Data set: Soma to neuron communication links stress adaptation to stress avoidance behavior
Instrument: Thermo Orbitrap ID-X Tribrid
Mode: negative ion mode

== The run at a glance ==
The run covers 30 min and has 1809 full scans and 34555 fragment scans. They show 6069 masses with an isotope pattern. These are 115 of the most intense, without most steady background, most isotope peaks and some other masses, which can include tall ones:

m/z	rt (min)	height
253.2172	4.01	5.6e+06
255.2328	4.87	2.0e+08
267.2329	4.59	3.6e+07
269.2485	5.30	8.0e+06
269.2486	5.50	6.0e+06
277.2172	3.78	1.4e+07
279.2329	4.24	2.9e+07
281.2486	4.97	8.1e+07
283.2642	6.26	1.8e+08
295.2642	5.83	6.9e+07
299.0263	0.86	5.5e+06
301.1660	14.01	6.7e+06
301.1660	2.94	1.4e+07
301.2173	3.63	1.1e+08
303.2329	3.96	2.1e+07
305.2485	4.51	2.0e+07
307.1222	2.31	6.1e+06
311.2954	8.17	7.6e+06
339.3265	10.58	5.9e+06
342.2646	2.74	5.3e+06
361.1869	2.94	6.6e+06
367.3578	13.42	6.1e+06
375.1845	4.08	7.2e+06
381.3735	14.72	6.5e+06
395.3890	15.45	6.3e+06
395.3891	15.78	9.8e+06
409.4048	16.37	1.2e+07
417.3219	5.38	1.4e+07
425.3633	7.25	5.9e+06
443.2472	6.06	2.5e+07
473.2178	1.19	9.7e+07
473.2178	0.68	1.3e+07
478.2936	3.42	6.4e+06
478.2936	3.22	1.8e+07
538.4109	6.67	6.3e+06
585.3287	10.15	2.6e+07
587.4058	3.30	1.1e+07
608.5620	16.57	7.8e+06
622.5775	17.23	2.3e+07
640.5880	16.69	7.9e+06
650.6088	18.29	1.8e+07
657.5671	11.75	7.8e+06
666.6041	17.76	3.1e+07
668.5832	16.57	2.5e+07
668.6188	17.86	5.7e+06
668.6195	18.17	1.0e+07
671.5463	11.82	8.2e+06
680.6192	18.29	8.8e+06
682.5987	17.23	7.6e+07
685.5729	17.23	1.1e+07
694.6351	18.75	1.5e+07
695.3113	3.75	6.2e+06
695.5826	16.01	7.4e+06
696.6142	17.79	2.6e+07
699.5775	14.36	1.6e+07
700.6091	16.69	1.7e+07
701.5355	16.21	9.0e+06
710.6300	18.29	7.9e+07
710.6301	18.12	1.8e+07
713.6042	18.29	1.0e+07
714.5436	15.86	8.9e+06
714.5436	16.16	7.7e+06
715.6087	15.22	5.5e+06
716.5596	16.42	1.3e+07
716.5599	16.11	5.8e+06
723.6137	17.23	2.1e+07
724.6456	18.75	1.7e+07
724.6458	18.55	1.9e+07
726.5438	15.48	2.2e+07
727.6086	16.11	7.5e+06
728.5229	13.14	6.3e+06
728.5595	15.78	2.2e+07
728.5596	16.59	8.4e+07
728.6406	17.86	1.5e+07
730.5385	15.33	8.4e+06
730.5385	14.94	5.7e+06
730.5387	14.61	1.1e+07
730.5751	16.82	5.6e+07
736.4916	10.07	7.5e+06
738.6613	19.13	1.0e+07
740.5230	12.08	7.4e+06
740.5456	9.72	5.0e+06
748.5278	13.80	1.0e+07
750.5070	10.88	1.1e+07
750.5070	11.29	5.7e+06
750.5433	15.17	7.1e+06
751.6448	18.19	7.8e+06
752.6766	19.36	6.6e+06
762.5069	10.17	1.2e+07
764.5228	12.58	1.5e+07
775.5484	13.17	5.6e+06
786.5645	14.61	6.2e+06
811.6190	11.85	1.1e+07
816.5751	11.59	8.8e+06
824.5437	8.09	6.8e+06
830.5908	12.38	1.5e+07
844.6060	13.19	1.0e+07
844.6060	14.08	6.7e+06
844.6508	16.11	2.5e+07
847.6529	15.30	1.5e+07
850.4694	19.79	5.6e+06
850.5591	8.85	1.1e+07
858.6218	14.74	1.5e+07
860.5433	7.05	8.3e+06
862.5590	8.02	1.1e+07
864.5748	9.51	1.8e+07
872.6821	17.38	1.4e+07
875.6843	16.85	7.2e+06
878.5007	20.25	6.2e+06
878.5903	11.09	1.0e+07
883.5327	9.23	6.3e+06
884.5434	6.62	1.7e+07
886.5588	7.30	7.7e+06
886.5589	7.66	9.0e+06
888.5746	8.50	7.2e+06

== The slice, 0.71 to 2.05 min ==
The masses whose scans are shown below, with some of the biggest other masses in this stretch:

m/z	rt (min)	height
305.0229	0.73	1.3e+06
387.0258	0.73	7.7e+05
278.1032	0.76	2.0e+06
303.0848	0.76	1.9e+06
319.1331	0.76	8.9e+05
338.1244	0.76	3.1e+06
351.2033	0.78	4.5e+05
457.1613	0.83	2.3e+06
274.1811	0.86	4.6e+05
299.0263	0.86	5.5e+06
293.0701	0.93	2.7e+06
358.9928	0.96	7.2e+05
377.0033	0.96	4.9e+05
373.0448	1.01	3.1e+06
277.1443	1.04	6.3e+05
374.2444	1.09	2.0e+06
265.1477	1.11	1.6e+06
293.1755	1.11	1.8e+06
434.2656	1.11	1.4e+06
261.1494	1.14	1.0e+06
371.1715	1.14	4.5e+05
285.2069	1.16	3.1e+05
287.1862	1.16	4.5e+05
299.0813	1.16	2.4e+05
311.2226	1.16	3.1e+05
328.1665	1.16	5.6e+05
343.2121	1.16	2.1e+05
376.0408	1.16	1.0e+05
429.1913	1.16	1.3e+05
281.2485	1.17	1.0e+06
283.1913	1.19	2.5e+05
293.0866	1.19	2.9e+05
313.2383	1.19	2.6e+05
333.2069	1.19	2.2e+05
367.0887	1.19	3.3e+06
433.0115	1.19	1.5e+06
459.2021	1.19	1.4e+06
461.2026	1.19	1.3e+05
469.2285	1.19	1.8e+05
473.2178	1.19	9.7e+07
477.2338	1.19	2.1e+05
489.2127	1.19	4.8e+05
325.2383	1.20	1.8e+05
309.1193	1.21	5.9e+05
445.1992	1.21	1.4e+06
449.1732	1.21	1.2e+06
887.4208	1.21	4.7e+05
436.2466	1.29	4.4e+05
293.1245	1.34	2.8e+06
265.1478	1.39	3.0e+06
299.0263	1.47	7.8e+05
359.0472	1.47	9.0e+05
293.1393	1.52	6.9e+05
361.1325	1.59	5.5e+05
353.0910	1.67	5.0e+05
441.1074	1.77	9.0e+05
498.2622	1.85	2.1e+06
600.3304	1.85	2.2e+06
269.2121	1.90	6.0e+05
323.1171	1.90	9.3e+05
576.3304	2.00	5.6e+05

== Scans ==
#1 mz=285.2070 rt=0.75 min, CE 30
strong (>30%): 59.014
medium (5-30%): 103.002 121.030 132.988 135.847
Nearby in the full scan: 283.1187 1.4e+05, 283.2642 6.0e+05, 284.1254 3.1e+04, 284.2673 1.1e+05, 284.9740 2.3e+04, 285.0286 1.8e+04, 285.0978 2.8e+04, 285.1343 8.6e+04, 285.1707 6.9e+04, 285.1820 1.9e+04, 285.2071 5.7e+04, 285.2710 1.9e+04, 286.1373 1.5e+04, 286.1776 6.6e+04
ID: Ion formula C16H29O4-; adduct and structure open.
Peak formulas, by exact mass:
121.030 C7H5O2-
59.014 C2H3O2-

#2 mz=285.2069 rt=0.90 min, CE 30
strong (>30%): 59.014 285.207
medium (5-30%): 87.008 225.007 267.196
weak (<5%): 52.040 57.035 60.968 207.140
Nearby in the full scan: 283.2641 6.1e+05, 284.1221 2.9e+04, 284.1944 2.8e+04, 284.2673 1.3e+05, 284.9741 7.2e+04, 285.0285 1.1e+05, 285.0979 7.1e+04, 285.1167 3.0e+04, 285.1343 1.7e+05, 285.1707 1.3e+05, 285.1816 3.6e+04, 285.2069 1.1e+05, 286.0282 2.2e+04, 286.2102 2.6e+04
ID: Ion formula C16H29O4-; adduct and structure open.
Peak formulas, by exact mass:
285.207 C16H29O4- precursor
267.196 C16H27O3- (loss of H2O)
207.140 C13H19O2-
87.008 C3H3O3-
59.014 C2H3O2-
57.035 C3H5O-

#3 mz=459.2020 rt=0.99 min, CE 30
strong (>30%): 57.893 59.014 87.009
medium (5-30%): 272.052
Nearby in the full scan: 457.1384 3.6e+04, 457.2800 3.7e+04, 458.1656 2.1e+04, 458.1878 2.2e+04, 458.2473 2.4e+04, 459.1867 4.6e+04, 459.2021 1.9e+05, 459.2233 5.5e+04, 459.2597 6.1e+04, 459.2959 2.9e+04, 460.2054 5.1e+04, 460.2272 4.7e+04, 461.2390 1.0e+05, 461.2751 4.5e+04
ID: Ion formula C25H31O8-; adduct and structure open.
Peak formulas, by exact mass:
87.009 C3H3O3-
59.014 C2H3O2-

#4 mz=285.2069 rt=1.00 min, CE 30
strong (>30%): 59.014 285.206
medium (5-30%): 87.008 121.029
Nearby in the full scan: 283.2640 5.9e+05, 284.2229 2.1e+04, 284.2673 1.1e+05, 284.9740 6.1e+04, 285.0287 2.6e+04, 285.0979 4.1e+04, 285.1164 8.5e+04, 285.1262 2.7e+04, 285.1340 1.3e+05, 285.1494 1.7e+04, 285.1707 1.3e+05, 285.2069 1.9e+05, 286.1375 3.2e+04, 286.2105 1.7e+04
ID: Ion formula C16H29O4-; adduct and structure open.
Peak formulas, by exact mass:
285.206 C16H29O4- precursor
121.029 C7H5O2-
87.008 C3H3O3-
59.014 C2H3O2-

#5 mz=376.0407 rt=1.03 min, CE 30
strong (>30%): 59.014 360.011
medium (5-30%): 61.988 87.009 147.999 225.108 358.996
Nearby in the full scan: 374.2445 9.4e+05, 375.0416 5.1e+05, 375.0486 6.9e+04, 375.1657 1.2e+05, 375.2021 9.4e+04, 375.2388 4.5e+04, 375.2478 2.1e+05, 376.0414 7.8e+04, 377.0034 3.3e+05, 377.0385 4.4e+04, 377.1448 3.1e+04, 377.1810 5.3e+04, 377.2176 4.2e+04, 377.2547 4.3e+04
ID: Unassigned. The spectrum may be mixed.

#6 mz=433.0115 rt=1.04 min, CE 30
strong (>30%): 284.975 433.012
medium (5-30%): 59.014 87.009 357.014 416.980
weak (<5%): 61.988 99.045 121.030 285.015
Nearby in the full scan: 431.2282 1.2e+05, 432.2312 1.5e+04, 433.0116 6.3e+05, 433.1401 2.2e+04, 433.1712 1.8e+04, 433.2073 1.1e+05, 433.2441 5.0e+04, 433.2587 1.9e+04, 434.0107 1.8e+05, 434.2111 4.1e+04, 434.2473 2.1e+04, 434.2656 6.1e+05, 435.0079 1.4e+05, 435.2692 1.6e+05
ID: Not annotated.

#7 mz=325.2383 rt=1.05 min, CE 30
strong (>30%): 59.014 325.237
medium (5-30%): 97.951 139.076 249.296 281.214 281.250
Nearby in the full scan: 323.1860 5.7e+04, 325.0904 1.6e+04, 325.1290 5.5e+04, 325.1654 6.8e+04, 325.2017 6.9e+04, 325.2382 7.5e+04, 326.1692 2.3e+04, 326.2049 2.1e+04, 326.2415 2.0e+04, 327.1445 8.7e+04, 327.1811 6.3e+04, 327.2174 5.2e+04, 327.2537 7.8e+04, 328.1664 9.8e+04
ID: Best ion formula, uncertain: C19H33O4-. A better scan would help confirm this. The spectrum may be mixed.

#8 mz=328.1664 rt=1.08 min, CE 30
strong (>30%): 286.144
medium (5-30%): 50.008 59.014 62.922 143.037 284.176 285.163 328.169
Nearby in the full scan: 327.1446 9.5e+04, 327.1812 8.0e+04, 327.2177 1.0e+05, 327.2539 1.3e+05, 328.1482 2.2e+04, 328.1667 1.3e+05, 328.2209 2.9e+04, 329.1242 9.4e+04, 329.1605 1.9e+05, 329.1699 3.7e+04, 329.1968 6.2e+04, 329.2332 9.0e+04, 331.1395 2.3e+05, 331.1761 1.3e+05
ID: Precursor ion composition C18H22N3O3-; no structure assigned.
Peak formulas, by exact mass:
328.169 C18H22N3O3- precursor
286.144 C17H20NO3- (loss of CH2N2)
284.176 C17H22N3O- (loss of CO2)
59.014 C2H3O2-

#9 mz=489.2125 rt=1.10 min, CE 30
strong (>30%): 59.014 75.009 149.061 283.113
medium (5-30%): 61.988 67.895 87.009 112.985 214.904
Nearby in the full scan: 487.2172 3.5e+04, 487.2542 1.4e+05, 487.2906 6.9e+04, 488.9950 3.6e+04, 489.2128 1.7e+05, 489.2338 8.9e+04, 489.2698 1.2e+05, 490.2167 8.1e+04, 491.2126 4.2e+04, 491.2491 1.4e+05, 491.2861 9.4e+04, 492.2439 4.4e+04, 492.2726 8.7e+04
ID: Best ion formula, uncertain: C26H33O9-. A better scan would help confirm this. The spectrum may be mixed.
Peak formulas, by exact mass:
149.061 C9H9O2-
87.009 C3H3O3-
75.009 C2H3O3-
59.014 C2H3O2-

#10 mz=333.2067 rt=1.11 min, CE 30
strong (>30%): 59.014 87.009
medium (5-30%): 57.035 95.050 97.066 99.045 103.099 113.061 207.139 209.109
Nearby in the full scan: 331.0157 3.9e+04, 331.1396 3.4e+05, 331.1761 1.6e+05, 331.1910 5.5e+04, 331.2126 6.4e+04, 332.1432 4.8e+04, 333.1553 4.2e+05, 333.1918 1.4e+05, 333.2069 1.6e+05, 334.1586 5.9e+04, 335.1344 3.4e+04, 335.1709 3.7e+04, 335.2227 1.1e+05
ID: Ion formula C20H29O4-; adduct and structure open.
Peak formulas, by exact mass:
207.139 C13H19O2-
113.061 C6H9O2-
99.045 C5H7O2-
97.066 C6H9O-
95.050 C6H7O-
87.009 C3H3O3-
59.014 C2H3O2-
57.035 C3H5O-

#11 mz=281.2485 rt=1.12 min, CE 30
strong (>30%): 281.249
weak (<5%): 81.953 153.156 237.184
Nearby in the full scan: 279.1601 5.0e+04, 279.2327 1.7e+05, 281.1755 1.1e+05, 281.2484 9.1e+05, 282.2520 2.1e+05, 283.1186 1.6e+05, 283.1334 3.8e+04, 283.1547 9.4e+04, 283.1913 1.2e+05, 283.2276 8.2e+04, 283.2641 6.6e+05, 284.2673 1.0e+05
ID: Ion formula C18H33O2-; adduct and structure open. A better scan would help confirm this.

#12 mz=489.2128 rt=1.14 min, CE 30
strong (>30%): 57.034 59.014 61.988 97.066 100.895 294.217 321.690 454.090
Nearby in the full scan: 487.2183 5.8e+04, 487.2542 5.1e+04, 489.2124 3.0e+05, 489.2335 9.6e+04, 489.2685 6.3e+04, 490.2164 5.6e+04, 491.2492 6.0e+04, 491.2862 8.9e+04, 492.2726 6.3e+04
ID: Best ion formula, uncertain: C26H33O9-. A better scan would help confirm this.

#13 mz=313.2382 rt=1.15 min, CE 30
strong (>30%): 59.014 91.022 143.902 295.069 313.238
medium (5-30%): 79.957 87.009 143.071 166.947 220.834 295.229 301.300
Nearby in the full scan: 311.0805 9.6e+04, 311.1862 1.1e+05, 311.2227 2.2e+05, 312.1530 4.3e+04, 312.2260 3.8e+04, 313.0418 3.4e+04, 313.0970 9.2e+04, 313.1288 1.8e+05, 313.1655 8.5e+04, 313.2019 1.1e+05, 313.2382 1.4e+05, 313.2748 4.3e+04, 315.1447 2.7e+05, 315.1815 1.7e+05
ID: Ion formula C18H33O4-; adduct and structure open. A better scan would help confirm this. The spectrum may be mixed.

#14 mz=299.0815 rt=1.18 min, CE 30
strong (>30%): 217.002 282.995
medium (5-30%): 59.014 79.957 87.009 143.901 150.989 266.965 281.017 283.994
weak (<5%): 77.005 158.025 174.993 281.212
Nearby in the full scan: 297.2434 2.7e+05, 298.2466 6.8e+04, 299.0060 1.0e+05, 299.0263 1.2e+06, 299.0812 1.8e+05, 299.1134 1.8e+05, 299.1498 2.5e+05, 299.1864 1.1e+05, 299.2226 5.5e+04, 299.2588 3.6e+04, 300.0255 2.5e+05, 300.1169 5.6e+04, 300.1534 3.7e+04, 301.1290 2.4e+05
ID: No annotation. The spectrum may be mixed.

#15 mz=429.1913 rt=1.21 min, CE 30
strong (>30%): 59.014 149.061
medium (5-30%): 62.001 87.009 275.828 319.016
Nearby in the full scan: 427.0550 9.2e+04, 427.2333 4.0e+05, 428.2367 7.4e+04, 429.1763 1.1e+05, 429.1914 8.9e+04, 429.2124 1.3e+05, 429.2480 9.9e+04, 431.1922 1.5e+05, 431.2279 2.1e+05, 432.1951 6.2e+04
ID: Ion formula C24H29O7-; adduct and structure open.
Peak formulas, by exact mass:
149.061 C9H9O2-
87.009 C3H3O3-
59.014 C2H3O2-

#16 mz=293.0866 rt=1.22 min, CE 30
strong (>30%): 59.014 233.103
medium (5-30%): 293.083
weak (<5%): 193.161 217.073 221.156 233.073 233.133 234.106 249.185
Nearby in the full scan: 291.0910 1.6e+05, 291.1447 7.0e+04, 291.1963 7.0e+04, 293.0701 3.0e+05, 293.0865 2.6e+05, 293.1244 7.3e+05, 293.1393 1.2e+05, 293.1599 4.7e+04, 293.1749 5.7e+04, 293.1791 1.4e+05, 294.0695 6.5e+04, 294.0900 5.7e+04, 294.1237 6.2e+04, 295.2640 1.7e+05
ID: Formula candidates: C11H17O9-, score 0.53. The spectrum may be mixed.

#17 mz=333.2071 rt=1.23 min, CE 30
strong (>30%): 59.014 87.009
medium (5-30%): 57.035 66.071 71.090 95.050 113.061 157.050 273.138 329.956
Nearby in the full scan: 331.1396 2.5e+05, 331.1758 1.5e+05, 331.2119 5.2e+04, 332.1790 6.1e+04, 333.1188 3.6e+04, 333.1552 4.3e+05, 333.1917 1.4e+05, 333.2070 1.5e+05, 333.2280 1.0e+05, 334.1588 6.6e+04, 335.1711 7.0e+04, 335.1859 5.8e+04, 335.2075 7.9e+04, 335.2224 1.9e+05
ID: Ion formula C20H29O4-; adduct and structure open.
Peak formulas, by exact mass:
157.050 C7H9O4-
113.061 C6H9O2-
95.050 C6H7O-
87.009 C3H3O3-
59.014 C2H3O2-
57.035 C3H5O-

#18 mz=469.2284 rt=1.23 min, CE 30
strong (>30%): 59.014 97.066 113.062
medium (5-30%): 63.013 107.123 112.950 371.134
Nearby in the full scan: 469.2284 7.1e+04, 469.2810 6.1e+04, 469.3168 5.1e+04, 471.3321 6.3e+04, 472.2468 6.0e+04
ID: No confident match or formula. The spectrum may be mixed.

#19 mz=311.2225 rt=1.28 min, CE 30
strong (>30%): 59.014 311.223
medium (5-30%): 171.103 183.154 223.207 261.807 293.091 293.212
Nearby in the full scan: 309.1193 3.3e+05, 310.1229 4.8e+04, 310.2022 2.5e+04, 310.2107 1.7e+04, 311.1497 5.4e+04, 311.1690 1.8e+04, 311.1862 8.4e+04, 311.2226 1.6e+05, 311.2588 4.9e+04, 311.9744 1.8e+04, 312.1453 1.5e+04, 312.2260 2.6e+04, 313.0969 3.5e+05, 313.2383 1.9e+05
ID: Ion formula C18H31O4-; adduct and structure open.
Peak formulas, by exact mass:
311.223 C18H31O4- precursor
293.212 C18H29O3- (loss of H2O)
223.207 C15H27O- (loss of C3H4O3)
171.103 C9H15O3-
59.014 C2H3O2-

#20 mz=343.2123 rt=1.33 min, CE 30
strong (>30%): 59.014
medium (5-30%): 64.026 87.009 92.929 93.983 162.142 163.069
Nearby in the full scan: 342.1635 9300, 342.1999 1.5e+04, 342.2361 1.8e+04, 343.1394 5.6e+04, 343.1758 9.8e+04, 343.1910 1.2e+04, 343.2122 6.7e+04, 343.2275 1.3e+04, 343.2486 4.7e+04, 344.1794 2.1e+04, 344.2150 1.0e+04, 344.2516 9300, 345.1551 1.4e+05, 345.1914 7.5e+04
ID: Best ion formula, uncertain: C18H31O6-. The spectrum may be mixed.
Peak formulas, by exact mass:
87.009 C3H3O3-
59.014 C2H3O2-

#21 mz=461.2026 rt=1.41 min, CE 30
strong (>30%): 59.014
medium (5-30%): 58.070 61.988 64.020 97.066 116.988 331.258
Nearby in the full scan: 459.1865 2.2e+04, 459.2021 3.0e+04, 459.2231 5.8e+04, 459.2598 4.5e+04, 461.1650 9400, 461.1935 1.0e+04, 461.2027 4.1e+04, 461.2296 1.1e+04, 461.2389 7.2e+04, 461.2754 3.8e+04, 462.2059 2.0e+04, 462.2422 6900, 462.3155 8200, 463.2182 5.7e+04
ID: Ion formula C21H33O11-; adduct and structure open. A better scan would help confirm this. The spectrum may be mixed.
Peak formulas, by exact mass:
97.066 C6H9O-
59.014 C2H3O2-

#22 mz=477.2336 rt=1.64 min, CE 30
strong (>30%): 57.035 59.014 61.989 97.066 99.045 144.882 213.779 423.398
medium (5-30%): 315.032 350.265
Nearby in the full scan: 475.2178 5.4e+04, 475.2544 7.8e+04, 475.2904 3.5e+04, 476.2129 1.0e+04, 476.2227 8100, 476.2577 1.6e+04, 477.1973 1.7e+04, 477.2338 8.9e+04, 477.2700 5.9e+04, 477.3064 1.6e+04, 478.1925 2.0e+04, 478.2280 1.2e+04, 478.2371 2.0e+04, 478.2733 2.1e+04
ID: Best ion formula, uncertain: C22H37O11-. The spectrum may be mixed.
Peak formulas, by exact mass:
99.045 C5H7O2-
97.066 C6H9O-
59.014 C2H3O2-
57.035 C3H5O-

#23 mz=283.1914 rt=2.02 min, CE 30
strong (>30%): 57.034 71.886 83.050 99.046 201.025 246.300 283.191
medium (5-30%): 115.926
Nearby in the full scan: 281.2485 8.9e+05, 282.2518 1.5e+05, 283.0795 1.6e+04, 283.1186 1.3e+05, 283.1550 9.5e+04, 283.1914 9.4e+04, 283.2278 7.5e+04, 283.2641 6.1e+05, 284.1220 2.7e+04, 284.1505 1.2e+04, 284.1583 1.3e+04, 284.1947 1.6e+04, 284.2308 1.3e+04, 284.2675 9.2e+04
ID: Ion formula C16H27O4-; adduct and structure open. A better scan would help confirm this. The spectrum may be mixed.

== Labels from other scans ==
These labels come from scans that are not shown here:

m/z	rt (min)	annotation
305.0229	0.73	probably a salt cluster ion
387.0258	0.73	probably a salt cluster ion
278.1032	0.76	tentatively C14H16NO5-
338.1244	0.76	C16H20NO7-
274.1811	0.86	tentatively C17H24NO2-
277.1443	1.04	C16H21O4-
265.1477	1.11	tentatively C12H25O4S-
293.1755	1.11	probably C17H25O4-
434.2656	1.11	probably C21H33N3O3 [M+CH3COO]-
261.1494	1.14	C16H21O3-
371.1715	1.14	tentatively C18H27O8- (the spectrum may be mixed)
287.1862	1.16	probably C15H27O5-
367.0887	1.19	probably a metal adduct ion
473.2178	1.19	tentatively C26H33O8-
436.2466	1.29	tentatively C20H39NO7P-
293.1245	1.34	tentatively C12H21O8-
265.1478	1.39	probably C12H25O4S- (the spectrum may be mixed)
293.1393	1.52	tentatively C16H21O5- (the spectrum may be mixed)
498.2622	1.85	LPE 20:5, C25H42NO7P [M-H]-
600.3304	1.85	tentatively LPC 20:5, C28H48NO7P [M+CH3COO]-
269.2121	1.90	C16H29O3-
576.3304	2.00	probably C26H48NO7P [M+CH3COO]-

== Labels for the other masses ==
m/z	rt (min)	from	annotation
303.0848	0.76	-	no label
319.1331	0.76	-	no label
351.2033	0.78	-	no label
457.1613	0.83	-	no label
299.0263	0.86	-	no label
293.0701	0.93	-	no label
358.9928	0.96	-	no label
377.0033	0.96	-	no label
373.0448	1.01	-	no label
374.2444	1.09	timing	probably [M-H]- of the molecule that gives 434.2656 (C21H33N3O3)
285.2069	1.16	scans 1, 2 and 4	C16H29O4-
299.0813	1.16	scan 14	no label
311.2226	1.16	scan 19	C18H31O4-
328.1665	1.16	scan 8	C18H22N3O3-
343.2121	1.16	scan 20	tentatively C18H31O6- (the spectrum may be mixed)
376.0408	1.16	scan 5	no label
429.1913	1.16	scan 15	C24H29O7-
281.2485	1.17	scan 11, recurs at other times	probably C18H33O2- (perhaps background, or a peak's tail)
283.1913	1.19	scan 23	probably C16H27O4- (the spectrum may be mixed)
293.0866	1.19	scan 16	no label
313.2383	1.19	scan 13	probably C18H33O4- (the spectrum may be mixed)
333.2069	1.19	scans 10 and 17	C20H29O4-
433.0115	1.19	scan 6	no label
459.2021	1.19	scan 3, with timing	probably [M+HCOO]- of the molecule that gives 473.2178 (tentatively C24H30O6)
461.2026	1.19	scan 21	probably C21H33O11- (the spectrum may be mixed)
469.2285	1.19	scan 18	no label
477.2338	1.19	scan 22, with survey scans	probably an isotope peak of 473.2178, and not the ion that its scan alone suggests
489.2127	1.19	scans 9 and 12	tentatively C26H33O9- (the spectrum may be mixed)
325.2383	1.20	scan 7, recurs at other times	tentatively C19H33O4- (the spectrum may be mixed) (perhaps background, or a peak's tail)
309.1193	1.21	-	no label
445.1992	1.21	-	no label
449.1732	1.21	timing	probably [M+Cl]- of the molecule that gives 473.2178 (tentatively C24H30O6)
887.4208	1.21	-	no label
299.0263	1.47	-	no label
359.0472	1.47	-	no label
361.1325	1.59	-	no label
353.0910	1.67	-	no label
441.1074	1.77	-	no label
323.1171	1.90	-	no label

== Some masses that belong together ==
- At 1.11 min, 2 masses probably come from one molecule, C21H33N3O3: 434.2656 [M+CH3COO]- and 374.2444 [M-H]-.
- At 1.19 min, 3 masses probably come from one molecule, C24H30O6: 473.2178 [M+CH3COO]-, 459.2021 [M+HCOO]- and 449.1732 [M+Cl]-.